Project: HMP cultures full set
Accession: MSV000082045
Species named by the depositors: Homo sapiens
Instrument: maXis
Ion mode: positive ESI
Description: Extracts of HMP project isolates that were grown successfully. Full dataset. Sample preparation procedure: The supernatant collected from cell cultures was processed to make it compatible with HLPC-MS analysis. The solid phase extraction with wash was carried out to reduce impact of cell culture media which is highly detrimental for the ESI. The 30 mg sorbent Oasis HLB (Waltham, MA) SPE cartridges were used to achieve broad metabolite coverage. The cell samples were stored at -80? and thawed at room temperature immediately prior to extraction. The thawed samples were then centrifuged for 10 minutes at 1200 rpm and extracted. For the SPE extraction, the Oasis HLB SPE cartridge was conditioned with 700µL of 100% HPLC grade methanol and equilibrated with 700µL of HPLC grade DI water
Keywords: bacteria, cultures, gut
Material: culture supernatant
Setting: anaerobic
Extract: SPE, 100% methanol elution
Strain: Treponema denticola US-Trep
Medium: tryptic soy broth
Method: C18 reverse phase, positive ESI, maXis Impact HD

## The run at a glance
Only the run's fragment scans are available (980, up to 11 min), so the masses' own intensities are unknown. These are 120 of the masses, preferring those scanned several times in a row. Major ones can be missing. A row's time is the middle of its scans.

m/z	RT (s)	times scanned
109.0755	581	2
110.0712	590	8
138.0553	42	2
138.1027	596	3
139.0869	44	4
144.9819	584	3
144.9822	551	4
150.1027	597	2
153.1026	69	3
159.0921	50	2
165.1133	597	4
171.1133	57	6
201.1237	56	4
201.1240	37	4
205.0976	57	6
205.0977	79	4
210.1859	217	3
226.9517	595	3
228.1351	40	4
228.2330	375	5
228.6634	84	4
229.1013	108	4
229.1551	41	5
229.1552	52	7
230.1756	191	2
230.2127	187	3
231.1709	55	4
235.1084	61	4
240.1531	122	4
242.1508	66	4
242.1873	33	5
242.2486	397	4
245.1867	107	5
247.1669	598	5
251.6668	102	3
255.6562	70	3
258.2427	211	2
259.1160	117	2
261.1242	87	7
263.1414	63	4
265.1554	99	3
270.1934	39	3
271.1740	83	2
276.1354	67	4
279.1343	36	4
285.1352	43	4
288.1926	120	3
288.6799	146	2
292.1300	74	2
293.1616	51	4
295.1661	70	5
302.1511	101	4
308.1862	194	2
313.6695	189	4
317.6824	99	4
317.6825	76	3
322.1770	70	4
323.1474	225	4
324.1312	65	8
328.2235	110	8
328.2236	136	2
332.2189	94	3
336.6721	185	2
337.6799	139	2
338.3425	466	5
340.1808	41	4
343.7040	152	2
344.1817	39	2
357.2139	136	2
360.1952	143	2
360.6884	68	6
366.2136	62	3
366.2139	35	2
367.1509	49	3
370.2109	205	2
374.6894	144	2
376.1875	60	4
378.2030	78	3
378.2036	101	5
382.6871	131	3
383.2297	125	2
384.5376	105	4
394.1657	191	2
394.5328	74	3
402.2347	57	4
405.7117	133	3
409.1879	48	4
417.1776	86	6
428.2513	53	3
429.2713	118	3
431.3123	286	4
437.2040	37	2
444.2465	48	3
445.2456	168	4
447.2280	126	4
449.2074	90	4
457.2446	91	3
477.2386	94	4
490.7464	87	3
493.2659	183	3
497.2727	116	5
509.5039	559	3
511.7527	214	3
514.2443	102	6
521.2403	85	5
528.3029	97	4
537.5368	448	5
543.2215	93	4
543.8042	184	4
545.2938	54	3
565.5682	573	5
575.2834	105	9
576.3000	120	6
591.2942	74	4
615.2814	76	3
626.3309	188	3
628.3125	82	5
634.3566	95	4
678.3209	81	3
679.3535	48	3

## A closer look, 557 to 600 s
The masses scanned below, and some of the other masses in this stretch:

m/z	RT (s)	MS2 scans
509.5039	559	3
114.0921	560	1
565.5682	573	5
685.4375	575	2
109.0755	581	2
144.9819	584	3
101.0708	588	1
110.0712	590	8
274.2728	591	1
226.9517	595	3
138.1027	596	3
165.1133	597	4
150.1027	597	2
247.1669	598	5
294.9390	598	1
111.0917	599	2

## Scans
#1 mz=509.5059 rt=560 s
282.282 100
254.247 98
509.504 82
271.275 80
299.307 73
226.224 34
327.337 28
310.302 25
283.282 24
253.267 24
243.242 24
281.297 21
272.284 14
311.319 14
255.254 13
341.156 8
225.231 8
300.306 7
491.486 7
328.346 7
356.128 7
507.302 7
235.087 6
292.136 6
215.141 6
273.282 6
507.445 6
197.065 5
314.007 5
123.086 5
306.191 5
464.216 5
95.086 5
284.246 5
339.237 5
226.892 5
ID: Likely formula C32H64N2O2 ([M+H]+, ion C32H65N2O2+). Confidence 0.89.
Peak assignments:
  95.086 = C7H11+
  243.242 = C14H31N2O+
  254.247 = C16H32NO+
  271.275 = C16H35N2O+
  281.297 = C18H37N2+
  282.282 = C18H36NO+
  299.307 = C18H39N2O+
  327.337 = C20H43N2O+
  509.504 = C32H65N2O2+ precursor
Possible structures for C32H64N2O2 [M+H]+ (probability):
  N-[2-(tetradecanoylamino)ethyl]hexadecanamide, CCCCCCCCCCCCCCCC(=O)NCCNC(=O)CCCCCCCCCCCCC: 50%
  something else: 50%

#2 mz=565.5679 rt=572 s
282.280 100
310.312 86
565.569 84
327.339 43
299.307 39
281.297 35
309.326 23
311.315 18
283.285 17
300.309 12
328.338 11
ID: Likely N-[2-(hexadecanoylamino)ethyl]octadecanamide, CCCCCCCCCCCCCCCCCC(=O)NCCNC(=O)CCCCCCCCCCCCCCC or a close isomer (C36H72N2O2, [M+H]+). Confidence 0.73.
Peak assignments:
  281.297 = C18H37N2+
  282.280 = C18H36NO+
  299.307 = C18H39N2O+
  309.326 = C20H41N2+
  310.312 = C20H40NO+
  327.339 = C20H43N2O+
  565.569 = C36H73N2O2+ precursor

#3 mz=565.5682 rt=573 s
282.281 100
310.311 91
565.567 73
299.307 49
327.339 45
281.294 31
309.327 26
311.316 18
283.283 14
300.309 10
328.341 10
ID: Likely N-[2-(hexadecanoylamino)ethyl]octadecanamide, CCCCCCCCCCCCCCCCCC(=O)NCCNC(=O)CCCCCCCCCCCCCCC or a close isomer (C36H72N2O2, [M+H]+). Confidence 0.73.
Peak assignments:
  281.294 = C18H37N2+
  282.281 = C18H36NO+
  299.307 = C18H39N2O+
  309.327 = C20H41N2+
  310.311 = C20H40NO+
  327.339 = C20H43N2O+
  565.567 = C36H73N2O2+ precursor

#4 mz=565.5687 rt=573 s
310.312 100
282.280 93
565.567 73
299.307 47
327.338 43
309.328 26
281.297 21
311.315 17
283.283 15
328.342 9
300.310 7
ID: Likely N-[2-(hexadecanoylamino)ethyl]octadecanamide, CCCCCCCCCCCCCCCCCC(=O)NCCNC(=O)CCCCCCCCCCCCCCC or a close isomer (C36H72N2O2, [M+H]+). Confidence 0.73.
Peak assignments:
  281.297 = C18H37N2+
  282.280 = C18H36NO+
  299.307 = C18H39N2O+
  309.328 = C20H41N2+
  310.312 = C20H40NO+
  327.338 = C20H43N2O+
  565.567 = C36H73N2O2+ precursor

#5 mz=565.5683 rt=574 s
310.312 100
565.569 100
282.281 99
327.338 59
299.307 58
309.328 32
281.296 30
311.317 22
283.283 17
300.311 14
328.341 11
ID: Likely N-[2-(hexadecanoylamino)ethyl]octadecanamide, CCCCCCCCCCCCCCCCCC(=O)NCCNC(=O)CCCCCCCCCCCCCCC or a close isomer (C36H72N2O2, [M+H]+). Confidence 0.73.
Peak assignments:
  281.296 = C18H37N2+
  282.281 = C18H36NO+
  299.307 = C18H39N2O+
  309.328 = C20H41N2+
  310.312 = C20H40NO+
  327.338 = C20H43N2O+
  565.569 = C36H73N2O2+ precursor

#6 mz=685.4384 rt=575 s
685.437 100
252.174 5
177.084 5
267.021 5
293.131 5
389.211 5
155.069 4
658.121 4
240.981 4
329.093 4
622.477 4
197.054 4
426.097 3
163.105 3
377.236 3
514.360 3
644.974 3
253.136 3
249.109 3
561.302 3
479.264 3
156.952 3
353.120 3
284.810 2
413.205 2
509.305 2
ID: Ion formula probably C42H63NaO4P+. A better scan would help confirm this.

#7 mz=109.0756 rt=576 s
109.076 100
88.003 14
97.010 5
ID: Ion formula probably C6H9N2+.

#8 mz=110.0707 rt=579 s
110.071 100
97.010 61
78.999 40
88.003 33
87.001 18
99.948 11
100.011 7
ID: Likely formula C5H7N3 ([M+H]+, ion C5H8N3+).

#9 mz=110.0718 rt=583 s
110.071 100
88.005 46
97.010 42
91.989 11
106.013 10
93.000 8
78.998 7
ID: Likely formula C5H7N3 ([M+H]+, ion C5H8N3+).

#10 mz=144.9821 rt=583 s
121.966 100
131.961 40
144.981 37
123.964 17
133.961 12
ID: Reads as inorganic or metal-containing ion. Confidence 0.80.

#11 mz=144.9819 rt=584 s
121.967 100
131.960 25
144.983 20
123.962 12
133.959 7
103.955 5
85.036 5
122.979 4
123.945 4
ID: Reads as inorganic or metal-containing ion. Confidence 0.80.

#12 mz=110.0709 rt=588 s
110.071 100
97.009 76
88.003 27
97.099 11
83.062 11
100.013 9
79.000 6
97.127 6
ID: Likely formula C5H7N3 ([M+H]+, ion C5H8N3+).

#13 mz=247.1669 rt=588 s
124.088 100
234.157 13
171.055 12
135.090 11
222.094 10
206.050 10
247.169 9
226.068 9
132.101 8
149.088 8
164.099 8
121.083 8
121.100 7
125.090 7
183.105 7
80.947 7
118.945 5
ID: Ion formula probably C12H19N6+. A better scan would help confirm this. Confidence 0.90.
Peak assignments:
  124.088 = C6H10N3+
  247.169 = C12H19N6+ precursor

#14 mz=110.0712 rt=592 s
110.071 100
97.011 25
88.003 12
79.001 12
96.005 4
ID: Likely formula C5H7N3 ([M+H]+, ion C5H8N3+).

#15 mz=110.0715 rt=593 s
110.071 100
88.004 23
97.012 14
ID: Likely formula C5H7N3 ([M+H]+, ion C5H8N3+).

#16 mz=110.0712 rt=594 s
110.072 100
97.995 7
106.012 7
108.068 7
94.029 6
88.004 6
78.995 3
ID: Likely formula C5H7N3 ([M+H]+, ion C5H8N3+).

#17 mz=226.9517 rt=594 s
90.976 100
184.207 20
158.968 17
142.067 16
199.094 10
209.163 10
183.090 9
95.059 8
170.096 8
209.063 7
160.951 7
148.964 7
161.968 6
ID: Reads as salt cluster ion. Confidence 0.97.

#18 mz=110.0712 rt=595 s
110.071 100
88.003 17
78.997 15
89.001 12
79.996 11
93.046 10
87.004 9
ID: Composition C5H8N3+; not identified further. A better scan would help confirm this.

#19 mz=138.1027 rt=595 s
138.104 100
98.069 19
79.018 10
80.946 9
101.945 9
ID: Likely formula C7H11N3 ([M+H]+, ion C7H12N3+).

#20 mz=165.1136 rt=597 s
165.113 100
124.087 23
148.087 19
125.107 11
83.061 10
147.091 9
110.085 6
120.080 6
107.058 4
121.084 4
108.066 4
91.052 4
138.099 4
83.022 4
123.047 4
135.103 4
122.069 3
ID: Composition C8H13N4+; not identified further. Confidence 0.92.
Peak assignments:
  83.061 = C4H7N2+
  124.087 = C6H10N3+
  125.107 = C7H13N2+
  148.087 = C8H10N3+
  165.113 = C8H13N4+ precursor

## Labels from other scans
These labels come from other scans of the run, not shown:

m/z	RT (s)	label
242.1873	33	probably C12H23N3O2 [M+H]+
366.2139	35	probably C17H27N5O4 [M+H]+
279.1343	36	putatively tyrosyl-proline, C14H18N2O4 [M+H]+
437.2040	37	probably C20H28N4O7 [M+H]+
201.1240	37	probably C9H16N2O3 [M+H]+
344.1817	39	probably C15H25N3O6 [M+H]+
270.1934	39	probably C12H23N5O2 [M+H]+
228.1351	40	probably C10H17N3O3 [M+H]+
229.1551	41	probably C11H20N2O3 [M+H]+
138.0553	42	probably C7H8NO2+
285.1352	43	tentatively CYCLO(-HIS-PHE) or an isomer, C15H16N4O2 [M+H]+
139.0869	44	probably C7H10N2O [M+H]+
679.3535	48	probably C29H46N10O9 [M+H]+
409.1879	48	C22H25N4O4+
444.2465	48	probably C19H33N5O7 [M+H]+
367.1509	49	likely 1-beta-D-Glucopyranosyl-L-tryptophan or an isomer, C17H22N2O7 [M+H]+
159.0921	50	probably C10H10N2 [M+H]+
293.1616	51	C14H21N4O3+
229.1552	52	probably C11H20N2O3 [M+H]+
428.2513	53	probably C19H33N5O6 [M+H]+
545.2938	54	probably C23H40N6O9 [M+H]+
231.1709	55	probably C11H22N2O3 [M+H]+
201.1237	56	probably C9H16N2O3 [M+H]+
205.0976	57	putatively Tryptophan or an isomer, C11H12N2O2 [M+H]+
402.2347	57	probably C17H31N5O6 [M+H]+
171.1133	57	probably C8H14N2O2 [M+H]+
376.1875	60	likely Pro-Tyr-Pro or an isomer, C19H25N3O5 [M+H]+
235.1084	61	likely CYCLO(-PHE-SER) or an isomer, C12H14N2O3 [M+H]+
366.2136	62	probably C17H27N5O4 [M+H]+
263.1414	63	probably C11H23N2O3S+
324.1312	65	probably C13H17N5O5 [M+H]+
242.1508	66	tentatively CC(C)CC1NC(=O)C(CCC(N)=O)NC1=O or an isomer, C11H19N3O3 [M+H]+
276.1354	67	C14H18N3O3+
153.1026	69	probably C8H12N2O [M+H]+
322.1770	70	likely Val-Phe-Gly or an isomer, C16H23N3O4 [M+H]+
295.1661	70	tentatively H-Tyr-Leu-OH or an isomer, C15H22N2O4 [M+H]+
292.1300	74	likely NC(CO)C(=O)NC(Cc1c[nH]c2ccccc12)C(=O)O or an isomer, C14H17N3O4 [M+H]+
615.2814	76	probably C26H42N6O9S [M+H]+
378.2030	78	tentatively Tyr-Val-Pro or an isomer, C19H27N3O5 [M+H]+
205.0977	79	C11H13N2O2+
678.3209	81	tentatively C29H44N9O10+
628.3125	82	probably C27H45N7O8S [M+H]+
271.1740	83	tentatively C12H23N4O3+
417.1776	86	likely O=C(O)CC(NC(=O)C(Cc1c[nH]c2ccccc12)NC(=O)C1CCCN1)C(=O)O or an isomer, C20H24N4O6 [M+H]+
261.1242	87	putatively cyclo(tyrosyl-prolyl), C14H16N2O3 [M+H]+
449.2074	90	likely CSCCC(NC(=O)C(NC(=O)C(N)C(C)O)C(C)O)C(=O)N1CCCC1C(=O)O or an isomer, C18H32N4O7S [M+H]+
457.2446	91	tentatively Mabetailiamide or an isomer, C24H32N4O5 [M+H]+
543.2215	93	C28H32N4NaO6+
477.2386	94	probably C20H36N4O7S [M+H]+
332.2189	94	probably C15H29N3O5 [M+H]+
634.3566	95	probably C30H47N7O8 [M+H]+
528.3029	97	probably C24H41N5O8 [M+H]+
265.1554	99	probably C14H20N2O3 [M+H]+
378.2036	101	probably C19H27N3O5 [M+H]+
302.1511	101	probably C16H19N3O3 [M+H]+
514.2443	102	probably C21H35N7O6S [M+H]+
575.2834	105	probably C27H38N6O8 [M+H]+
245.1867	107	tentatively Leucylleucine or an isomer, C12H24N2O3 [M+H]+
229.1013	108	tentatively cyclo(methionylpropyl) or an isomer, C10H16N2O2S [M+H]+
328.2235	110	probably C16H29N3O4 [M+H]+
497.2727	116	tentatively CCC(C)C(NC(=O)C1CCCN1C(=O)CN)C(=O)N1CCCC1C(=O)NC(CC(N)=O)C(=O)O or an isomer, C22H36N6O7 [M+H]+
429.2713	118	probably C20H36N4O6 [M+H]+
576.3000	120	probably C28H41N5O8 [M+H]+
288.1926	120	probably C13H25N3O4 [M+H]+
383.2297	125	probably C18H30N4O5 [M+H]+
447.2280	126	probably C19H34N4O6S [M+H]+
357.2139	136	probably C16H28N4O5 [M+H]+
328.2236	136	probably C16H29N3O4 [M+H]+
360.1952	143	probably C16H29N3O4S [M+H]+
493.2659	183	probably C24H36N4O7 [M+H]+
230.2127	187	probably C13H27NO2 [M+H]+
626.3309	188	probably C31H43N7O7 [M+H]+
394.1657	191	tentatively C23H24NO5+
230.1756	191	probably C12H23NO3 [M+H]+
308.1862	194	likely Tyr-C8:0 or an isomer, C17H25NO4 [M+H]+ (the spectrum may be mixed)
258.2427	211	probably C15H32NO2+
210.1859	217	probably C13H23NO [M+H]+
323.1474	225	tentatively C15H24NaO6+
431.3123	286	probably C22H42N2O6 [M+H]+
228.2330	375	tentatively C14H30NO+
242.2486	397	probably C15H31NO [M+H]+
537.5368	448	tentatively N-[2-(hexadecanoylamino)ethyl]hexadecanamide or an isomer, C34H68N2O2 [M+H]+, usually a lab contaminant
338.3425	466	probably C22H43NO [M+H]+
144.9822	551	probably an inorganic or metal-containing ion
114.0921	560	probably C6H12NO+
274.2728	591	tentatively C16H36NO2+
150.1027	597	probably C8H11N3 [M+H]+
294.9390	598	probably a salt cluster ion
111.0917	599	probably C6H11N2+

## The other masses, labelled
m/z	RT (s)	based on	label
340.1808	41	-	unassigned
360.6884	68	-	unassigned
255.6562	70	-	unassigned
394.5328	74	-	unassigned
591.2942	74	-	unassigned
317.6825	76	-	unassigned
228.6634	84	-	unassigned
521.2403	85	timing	probably [2M+H]+ of the molecule that gives 261.1242 (putatively cyclo(tyrosyl-prolyl))
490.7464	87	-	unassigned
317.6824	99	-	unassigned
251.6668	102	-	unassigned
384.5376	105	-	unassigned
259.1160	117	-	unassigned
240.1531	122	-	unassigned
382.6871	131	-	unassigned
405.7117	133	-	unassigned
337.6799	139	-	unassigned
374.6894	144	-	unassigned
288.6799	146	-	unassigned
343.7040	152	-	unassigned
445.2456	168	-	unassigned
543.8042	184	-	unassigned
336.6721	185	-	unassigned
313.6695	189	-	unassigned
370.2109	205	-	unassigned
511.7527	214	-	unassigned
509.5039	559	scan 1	probably C32H64N2O2 [M+H]+
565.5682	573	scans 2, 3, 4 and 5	likely N-[2-(hexadecanoylamino)ethyl]octadecanamide or an isomer, C36H72N2O2 [M+H]+, usually a lab contaminant
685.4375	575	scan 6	tentatively C42H63NaO4P+
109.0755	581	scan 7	tentatively C6H9N2+
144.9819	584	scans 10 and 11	probably an inorganic or metal-containing ion
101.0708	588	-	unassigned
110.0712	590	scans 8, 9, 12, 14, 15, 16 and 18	probably C5H7N3 [M+H]+
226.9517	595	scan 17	probably a salt cluster ion
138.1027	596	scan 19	probably C7H11N3 [M+H]+
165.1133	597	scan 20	C8H13N4+
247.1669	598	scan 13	tentatively C12H19N6+

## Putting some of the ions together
- At 87 s, 2 masses probably come from one molecule, putatively cyclo(tyrosyl-prolyl) (C14H16N2O3): 261.1242 [M+H]+ and 521.2403 [2M+H]+.